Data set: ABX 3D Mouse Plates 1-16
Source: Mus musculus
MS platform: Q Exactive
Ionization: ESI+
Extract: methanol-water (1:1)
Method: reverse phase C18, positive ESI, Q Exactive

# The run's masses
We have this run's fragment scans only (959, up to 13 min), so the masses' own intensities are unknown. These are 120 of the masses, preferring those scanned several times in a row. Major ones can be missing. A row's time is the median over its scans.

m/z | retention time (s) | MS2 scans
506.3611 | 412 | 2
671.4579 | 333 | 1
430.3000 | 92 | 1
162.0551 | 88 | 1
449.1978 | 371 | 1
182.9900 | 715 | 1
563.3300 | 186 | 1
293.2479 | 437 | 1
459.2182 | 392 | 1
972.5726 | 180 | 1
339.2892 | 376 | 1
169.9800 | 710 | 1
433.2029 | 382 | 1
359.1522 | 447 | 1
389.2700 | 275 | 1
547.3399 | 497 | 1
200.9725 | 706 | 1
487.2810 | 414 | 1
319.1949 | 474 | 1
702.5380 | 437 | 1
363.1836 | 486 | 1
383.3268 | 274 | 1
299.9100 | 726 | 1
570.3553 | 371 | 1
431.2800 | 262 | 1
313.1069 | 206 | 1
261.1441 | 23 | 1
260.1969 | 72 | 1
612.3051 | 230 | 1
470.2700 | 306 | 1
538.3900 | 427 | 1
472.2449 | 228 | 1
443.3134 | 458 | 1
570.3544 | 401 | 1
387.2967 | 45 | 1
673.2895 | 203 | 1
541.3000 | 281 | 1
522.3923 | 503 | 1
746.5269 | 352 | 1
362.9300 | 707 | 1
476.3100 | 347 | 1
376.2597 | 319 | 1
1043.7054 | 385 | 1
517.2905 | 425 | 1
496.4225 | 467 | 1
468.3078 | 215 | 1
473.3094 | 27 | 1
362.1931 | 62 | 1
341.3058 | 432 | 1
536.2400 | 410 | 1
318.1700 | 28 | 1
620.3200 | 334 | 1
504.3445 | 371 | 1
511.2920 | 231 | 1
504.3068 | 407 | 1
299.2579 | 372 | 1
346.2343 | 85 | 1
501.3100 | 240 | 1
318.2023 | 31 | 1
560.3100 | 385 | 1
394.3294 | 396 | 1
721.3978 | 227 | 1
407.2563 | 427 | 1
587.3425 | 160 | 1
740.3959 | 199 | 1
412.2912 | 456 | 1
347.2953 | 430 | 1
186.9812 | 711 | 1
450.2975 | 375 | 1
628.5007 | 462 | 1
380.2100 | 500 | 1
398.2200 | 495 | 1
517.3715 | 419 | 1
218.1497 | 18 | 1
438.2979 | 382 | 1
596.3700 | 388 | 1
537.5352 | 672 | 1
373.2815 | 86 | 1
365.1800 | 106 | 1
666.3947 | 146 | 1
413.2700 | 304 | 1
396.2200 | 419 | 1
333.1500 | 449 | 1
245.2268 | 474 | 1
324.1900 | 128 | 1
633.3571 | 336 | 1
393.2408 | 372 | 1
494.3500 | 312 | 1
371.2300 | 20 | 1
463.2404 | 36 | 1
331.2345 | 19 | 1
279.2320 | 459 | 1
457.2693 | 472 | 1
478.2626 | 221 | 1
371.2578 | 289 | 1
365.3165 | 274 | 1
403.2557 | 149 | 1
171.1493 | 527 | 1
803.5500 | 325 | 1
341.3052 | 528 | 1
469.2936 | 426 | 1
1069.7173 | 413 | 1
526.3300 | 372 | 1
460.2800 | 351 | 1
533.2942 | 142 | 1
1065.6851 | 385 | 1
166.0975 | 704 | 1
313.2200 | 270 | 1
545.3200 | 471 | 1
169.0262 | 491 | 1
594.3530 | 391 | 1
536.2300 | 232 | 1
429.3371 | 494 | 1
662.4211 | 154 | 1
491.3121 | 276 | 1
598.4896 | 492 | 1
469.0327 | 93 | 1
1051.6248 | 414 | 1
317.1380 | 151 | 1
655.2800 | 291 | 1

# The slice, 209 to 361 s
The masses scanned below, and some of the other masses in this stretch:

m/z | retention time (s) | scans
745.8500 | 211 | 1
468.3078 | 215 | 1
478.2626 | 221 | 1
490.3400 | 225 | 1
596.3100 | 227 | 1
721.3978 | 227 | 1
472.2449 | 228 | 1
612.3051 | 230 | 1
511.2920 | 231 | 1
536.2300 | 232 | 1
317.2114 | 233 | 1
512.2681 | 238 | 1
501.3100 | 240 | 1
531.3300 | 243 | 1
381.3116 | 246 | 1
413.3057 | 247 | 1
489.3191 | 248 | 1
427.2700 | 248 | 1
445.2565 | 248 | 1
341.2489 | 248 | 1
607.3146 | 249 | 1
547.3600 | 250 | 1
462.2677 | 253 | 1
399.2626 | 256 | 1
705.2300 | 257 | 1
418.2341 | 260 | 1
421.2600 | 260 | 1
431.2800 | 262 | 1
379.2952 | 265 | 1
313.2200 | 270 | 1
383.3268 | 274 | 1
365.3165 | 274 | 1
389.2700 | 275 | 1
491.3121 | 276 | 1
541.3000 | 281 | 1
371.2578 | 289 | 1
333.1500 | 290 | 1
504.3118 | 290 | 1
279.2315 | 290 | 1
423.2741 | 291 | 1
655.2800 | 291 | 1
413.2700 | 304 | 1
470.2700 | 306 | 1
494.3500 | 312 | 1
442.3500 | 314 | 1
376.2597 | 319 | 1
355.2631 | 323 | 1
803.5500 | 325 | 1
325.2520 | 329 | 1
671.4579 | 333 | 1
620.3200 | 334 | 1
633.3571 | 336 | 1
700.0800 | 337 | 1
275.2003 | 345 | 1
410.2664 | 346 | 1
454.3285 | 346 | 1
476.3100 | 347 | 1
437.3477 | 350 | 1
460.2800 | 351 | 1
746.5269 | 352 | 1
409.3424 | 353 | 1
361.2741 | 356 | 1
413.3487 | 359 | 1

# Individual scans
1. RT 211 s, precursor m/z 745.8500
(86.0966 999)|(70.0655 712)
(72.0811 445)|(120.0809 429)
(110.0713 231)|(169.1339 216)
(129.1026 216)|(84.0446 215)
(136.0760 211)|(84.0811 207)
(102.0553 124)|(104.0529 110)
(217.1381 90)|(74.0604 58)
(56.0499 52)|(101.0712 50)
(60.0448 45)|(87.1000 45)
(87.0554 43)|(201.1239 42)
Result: Low-mass fragments fit 169.1339 C9H17N2O+, 136.0760 C8H10NO+, 129.1026 C6H13N2O+, 120.0809 C8H10N+, 110.0713 C5H8N3+, 102.0553 C4H8NO2+, 101.0712 C4H9N2O+, 86.0966 C5H12N+, 84.0811 C5H10N+, 84.0446 C4H6NO+, 74.0604 C3H8NO+, 72.0811 C4H10N+, 70.0655 C4H8N+, 56.0499 C3H6N+.

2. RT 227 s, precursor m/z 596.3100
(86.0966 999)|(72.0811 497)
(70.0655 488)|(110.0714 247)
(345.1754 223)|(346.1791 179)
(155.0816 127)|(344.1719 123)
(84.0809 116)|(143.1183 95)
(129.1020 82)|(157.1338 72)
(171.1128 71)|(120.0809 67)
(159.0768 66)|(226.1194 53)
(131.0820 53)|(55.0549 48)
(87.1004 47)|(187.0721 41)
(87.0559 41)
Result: Low-mass fragments fit 159.0768 C6H11N2O3+, 157.1338 C8H17N2O+, 143.1183 C7H15N2O+, 131.0820 C5H11N2O2+, 120.0809 C8H10N+, 110.0714 C5H8N3+, 86.0966 C5H12N+, 84.0809 C5H10N+, 72.0811 C4H10N+, 70.0655 C4H8N+.

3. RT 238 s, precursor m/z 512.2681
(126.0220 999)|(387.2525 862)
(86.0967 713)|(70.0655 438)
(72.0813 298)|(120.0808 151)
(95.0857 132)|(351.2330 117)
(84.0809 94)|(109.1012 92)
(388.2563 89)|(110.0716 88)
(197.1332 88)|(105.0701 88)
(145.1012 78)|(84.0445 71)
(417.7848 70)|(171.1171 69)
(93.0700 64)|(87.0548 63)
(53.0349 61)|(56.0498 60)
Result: Likely formula C26H41NO7S ([M+H]+, ion C26H42NO7S+). Class: Steroids and steroid derivatives.
Peak formulas, by exact mass: 387.2525 = C24H35O4+ | 351.2330 = C24H31O2+ | 197.1332 = C15H17+ | 171.1171 = C13H15+ | 145.1012 = C11H13+ | 126.0220 = C2H8NO3S+ | 120.0808 = C8H10N+ | 109.1012 = C8H13+ | 105.0701 = C8H9+ | 95.0857 = C7H11+ | 93.0700 = C7H9+ | 86.0967 = C5H12N+ | 84.0809 = C5H10N+ | 84.0445 = C4H6NO+ | 72.0813 = C4H10N+ | 70.0655 = C4H8N+ | 56.0498 = C3H6N+

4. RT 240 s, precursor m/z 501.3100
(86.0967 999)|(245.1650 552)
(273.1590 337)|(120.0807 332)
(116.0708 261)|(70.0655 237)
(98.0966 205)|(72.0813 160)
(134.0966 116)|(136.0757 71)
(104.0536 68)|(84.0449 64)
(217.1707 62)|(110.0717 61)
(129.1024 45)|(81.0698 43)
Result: Candidate ion formulas, none certain: C32H41N2O3+, score 0.09. Low-mass fragments fit 134.0966 C9H12N+, 120.0807 C8H10N+, 116.0708 C5H10NO2+, 98.0966 C6H12N+, 86.0967 C5H12N+, 84.0449 C4H6NO+, 72.0813 C4H10N+, 70.0655 C4H8N+.

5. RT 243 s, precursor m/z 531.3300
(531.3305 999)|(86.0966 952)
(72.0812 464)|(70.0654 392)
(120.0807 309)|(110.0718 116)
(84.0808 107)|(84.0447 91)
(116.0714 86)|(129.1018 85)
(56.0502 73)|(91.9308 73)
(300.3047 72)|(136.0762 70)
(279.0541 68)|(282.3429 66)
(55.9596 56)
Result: Low-mass fragments fit 136.0762 C8H10NO+, 120.0807 C8H10N+, 116.0714 C5H10NO2+, 86.0966 C5H12N+, 84.0808 C5H10N+, 84.0447 C4H6NO+, 72.0812 C4H10N+, 70.0654 C4H8N+, 56.0502 C3H6N+.

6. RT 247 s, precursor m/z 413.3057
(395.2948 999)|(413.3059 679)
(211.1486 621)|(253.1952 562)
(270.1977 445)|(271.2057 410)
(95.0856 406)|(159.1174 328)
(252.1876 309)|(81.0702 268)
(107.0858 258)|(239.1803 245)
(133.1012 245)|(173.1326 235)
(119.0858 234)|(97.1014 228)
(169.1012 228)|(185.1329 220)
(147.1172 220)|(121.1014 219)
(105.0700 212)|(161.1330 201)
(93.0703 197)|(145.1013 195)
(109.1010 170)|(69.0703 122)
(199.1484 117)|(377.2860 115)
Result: Losses from the precursor: H2O to 395.2948, 2 H2O to 377.2860. Low-mass fragments fit 173.1326 C13H17+, 169.1012 C13H13+, 161.1330 C12H17+, 159.1174 C12H15+, 147.1172 C11H15+, 145.1013 C11H13+, 133.1012 C10H13+, 121.1014 C9H13+, 119.0858 C9H11+, 109.1010 C8H13+, 107.0858 C8H11+, 105.0700 C8H9+, 97.1014 C7H13+, 95.0856 C7H11+, 93.0703 C7H9+, 81.0702 C6H9+, 69.0703 C5H9+.

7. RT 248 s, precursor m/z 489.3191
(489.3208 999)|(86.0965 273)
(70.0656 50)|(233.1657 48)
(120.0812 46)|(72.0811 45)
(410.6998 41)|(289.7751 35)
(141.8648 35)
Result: Low-mass fragments fit 120.0812 C8H10N+, 86.0965 C5H12N+, 72.0811 C4H10N+, 70.0656 C4H8N+.

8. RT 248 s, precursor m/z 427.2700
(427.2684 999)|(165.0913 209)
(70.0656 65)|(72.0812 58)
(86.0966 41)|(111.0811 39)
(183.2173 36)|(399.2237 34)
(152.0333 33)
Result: Candidate ion formulas, none certain: C24H35N4O3+, score 0.26. Low-mass fragments fit 111.0811 C7H11O+, 86.0966 C5H12N+, 72.0812 C4H10N+, 70.0656 C4H8N+.

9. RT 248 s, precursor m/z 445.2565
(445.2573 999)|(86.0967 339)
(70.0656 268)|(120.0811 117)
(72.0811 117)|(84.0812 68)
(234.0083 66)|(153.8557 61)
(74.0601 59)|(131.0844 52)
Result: Low-mass fragments fit 120.0811 C8H10N+, 86.0967 C5H12N+, 84.0812 C5H10N+, 74.0601 C3H8NO+, 72.0811 C4H10N+, 70.0656 C4H8N+.

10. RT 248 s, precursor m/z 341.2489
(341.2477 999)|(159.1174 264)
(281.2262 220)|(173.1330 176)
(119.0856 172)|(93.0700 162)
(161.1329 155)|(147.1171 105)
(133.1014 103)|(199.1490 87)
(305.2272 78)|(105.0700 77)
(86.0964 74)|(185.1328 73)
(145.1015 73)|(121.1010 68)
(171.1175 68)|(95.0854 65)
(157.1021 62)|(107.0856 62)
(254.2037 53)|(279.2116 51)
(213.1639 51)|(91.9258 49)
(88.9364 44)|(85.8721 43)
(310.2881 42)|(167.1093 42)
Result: Losses from the precursor: 2 H2O to 305.2272. Low-mass fragments fit 173.1330 C13H17+, 171.1175 C13H15+, 161.1329 C12H17+, 159.1174 C12H15+, 157.1021 C12H13+, 147.1171 C11H15+, 145.1015 C11H13+, 133.1014 C10H13+, 121.1010 C9H13+, 119.0856 C9H11+, 107.0856 C8H11+, 105.0700 C8H9+, 95.0854 C7H11+, 93.0700 C7H9+, 86.0964 C5H12N+.

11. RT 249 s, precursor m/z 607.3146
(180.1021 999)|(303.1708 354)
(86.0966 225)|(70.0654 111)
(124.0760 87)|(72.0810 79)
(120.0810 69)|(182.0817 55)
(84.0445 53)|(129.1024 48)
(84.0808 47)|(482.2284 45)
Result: Likely formula C33H42N4O7 ([M+H]+, ion C33H43N4O7+). Class: Tetrapyrroles and derivatives.
Peak formulas, by exact mass: 482.2284 = C26H32N3O6+ | 303.1708 = C17H23N2O3+ | 182.0817 = C9H12NO3+ | 180.1021 = C10H14NO2+ | 129.1024 = C6H13N2O+ | 124.0760 = C7H10NO+ | 120.0810 = C8H10N+ | 86.0966 = C5H12N+ | 84.0808 = C5H10N+ | 84.0445 = C4H6NO+ | 72.0810 = C4H10N+ | 70.0654 = C4H8N+

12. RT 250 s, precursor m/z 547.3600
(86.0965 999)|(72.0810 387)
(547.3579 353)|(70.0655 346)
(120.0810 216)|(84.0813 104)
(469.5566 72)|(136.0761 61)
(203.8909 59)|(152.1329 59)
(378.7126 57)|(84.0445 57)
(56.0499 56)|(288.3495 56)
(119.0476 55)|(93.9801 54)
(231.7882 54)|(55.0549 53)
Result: Best ion formula, uncertain: C30H48N3O6+. What was isolated is the M+1 isotope of that ion.

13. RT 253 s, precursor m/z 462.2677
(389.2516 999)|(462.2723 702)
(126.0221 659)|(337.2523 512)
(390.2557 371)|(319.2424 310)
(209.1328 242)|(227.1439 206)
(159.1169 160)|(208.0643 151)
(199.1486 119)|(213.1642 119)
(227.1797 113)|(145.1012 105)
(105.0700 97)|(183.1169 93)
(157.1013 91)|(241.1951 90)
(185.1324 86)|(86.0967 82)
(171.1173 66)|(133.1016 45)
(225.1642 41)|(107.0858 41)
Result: Candidate ion formulas, none certain: C26H40NO4S+, score 0.76. If right, neutral C26H39NO4S, [M+H]+. Assuming C26H40NO4S+: assigned product ions: 389.2516 C24H37O2S+, 337.2523 C24H33O+, 319.2424 C24H31+, 241.1951 C18H25+, 227.1797 C17H23+, 227.1439 C16H19O+, 225.1642 C17H21+, 213.1642 C16H21+, 209.1328 C16H17+, 208.0643 C7H14NO4S+, 199.1486 C15H19+, 185.1324 C14H17+, 183.1169 C14H15+, 171.1173 C13H15+, 159.1169 C12H15+, 157.1013 C12H13+, 145.1012 C11H13+, 133.1016 C10H13+, 126.0221 C2H8NO3S+, 107.0858 C8H11+, 105.0700 C8H9+, 86.0967 C5H12N+.

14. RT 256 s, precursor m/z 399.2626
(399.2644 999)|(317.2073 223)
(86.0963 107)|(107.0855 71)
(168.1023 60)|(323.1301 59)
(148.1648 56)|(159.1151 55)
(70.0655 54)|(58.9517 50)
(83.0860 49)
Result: Best ion formula, uncertain: C22H36N2NaO3+.
Peak formulas, by exact mass: 399.2644 = C22H36N2NaO3+ (precursor) | 168.1023 = C9H14NO2+ | 107.0855 = C8H11+ | 86.0963 = C5H12N+ | 83.0860 = C6H11+ | 70.0655 = C4H8N+

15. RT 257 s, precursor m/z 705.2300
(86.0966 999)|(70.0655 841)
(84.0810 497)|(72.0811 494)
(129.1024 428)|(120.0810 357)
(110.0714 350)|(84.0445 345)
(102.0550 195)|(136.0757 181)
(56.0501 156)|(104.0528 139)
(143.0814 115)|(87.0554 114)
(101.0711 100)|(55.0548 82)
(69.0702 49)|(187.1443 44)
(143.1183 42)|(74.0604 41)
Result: Candidate ion formulas, none certain: C24H41N4O20+, score 0.40. Low-mass fragments fit 143.0814 C6H11N2O2+, 129.1024 C6H13N2O+, 120.0810 C8H10N+, 110.0714 C5H8N3+, 102.0550 C4H8NO2+, 101.0711 C4H9N2O+, 87.0554 C3H7N2O+, 86.0966 C5H12N+, 84.0810 C5H10N+, 84.0445 C4H6NO+, 72.0811 C4H10N+, 70.0655 C4H8N+, 56.0501 C3H6N+, 55.0548 C4H7+.

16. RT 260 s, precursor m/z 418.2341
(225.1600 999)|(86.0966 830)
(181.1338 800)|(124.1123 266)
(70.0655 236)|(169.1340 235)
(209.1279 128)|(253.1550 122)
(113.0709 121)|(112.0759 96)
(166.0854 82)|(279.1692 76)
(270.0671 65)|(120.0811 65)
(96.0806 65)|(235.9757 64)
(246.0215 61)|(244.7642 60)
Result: Candidate ion formulas, none certain: C22H32N3O5+, score 0.67. If right, neutral C22H31N3O5, [M+H]+. Assuming C22H32N3O5+: assigned ions: 253.1550 C13H21N2O3+, 225.1600 C12H21N2O2+, 209.1279 C11H17N2O2+, 181.1338 C10H17N2O+, 169.1340 C9H17N2O+, 124.1123 C8H14N+, 120.0811 C8H10N+, 113.0709 C5H9N2O+, 112.0759 C6H10NO+, 96.0806 C6H10N+, 86.0966 C5H12N+, 70.0655 C4H8N+.

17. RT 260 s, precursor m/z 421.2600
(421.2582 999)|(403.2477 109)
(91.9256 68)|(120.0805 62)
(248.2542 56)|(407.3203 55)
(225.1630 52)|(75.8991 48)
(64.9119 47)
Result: Best ion formula, uncertain: C25H33N4O2+.

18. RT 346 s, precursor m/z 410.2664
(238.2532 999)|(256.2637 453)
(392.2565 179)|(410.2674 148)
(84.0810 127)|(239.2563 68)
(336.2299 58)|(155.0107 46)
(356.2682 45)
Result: [M+H]+ of LPE O-14:1, C19H40NO6P.
Peak formulas, by exact mass: 410.2674 = C19H41NO6P+ (precursor) | 392.2565 = C19H39NO5P+ loss of H2O | 336.2299 = C16H35NO4P+ loss of C3H6O2 | 256.2637 = C16H34NO+ | 238.2532 = C16H32N+ | 155.0107 = C3H8O5P+ | 84.0810 = C5H10N+

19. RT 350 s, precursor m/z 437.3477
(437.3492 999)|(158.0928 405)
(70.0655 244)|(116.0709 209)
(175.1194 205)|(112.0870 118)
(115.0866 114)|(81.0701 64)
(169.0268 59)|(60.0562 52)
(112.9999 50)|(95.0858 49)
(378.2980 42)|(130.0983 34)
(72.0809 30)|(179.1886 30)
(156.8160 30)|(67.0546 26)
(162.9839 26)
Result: Likely formula C24H44N4O3 ([M+H]+, ion C24H45N4O3+). Class: Carboxylic acids and derivatives.
Peak formulas, by exact mass: 437.3492 = C24H45N4O3+ (precursor) | 378.2980 = C21H38N4O2+• | 175.1194 = C6H15N4O2+ | 158.0928 = C6H12N3O2+ | 130.0983 = C5H12N3O+ | 116.0709 = C5H10NO2+ | 115.0866 = C5H11N2O+ | 112.0870 = C5H10N3+ | 95.0858 = C7H11+ | 81.0701 = C6H9+ | 72.0809 = C4H10N+ | 70.0655 = C4H8N+ | 67.0546 = C5H7+

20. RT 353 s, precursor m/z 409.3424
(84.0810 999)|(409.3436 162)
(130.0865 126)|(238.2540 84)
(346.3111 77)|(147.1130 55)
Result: Likely formula C24H44N2O3 ([M+H]+, ion C24H45N2O3+). Class: Carboxylic acids and derivatives.
Peak formulas, by exact mass: 409.3436 = C24H45N2O3+ (precursor) | 346.3111 = C23H40NO+ loss of CH5NO2 | 238.2540 = C16H32N+ | 147.1130 = C6H15N2O2+ | 130.0865 = C6H12NO2+ | 84.0810 = C5H10N+

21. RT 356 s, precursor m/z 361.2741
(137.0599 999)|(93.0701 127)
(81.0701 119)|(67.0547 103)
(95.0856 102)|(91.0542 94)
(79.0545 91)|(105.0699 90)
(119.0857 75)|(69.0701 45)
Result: Composition C23H37O3+; not identified further.
Peak formulas, by exact mass: 137.0599 = C8H9O2+ | 119.0857 = C9H11+ | 105.0699 = C8H9+ | 95.0856 = C7H11+ | 93.0701 = C7H9+ | 91.0542 = C7H7+ | 81.0701 = C6H9+ | 79.0545 = C6H7+ | 69.0701 = C5H9+ | 67.0547 = C5H7+

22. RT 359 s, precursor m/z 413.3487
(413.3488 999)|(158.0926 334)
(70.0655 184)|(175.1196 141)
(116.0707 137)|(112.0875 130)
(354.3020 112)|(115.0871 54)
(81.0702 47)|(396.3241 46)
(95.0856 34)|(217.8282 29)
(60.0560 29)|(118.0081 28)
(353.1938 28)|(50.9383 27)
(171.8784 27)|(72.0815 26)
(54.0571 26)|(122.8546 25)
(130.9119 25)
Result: Level 3: C22H44N4O3 | [M+H]+ | C16:0 N-Acyl Arginine or isomer | C(CCC(NC(=O)CCCCCCCCCCCCCCC)C(=O)O)NC(=N)N Branching and double-bond position are not determined by this spectrum.
Peak formulas, by exact mass: 413.3488 = C22H45N4O3+ (precursor) | 396.3241 = C22H42N3O3+ loss of NH3 | 354.3020 = C21H40NO3+ loss of CH5N3 | 175.1196 = C6H15N4O2+ | 158.0926 = C6H12N3O2+ | 116.0707 = C5H10NO2+ | 115.0871 = C5H11N2O+ | 112.0875 = C5H10N3+ | 95.0856 = C7H11+ | 81.0702 = C6H9+ | 72.0815 = C4H10N+ | 70.0655 = C4H8N+

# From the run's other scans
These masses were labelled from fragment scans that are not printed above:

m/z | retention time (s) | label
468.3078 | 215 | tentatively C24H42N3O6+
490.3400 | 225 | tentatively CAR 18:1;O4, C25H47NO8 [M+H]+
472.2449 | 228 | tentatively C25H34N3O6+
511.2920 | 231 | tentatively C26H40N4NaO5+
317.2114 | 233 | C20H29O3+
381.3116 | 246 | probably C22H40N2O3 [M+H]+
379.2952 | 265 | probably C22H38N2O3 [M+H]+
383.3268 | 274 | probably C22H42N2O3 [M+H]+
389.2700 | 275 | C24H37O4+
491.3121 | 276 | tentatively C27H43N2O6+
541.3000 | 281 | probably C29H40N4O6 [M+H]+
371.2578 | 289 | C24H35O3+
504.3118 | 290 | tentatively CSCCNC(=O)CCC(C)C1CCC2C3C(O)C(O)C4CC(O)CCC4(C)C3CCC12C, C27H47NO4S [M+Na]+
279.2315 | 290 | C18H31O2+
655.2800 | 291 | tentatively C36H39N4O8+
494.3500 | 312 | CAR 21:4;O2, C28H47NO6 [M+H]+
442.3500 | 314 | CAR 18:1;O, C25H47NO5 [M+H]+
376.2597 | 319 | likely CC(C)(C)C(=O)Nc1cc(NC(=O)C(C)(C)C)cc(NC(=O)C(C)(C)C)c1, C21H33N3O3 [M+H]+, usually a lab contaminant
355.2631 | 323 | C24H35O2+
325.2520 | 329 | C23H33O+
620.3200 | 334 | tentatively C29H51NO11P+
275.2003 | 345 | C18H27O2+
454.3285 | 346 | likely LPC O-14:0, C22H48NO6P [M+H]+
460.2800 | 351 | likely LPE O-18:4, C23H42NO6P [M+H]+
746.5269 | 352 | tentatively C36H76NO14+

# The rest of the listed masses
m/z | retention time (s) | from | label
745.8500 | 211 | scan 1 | not assigned
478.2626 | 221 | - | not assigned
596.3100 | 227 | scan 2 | not assigned
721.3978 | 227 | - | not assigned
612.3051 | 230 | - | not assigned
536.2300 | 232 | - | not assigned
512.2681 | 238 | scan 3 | probably C26H41NO7S [M+H]+
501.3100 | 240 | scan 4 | not assigned
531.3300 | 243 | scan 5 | not assigned
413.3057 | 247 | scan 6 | not assigned
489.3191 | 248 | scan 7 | not assigned
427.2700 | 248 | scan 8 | not assigned
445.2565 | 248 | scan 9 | not assigned
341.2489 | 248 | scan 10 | not assigned
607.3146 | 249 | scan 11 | probably C33H42N4O7 [M+H]+
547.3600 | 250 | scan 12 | perhaps an isotope peak of C30H48N3O6+
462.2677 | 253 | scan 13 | not assigned
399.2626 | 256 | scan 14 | tentatively C22H36N2NaO3+
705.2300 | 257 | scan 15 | not assigned
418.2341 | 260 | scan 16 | not assigned
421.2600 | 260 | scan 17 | tentatively C25H33N4O2+
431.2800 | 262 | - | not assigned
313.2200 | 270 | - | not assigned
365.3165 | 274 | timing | probably [M+H-H2O]+ of the molecule that gives 383.3268 (C22H42N2O3)
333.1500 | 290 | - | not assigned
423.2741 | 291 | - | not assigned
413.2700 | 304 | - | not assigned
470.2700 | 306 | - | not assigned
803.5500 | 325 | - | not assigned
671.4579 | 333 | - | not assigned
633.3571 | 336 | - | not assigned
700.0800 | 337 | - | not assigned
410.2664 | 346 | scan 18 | LPE O-14:1, C19H40NO6P [M+H]+
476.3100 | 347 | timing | probably [M+Na]+ of the molecule that gives 454.3285 (likely LPC O-14:0)
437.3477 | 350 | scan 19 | probably C24H44N4O3 [M+H]+
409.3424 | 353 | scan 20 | probably C24H44N2O3 [M+H]+
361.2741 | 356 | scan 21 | C23H37O3+
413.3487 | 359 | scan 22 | tentatively C16:0 N-Acyl Arginine or an isomer, C22H44N4O3 [M+H]+

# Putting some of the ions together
- At 274 s, 2 masses probably come from one molecule, C22H42N2O3: 383.3268 [M+H]+ and 365.3165 [M+H-H2O]+.
- At 346 s, 2 masses probably come from one molecule, likely LPC O-14:0 (C22H48NO6P): 454.3285 [M+H]+ and 476.3100 [M+Na]+.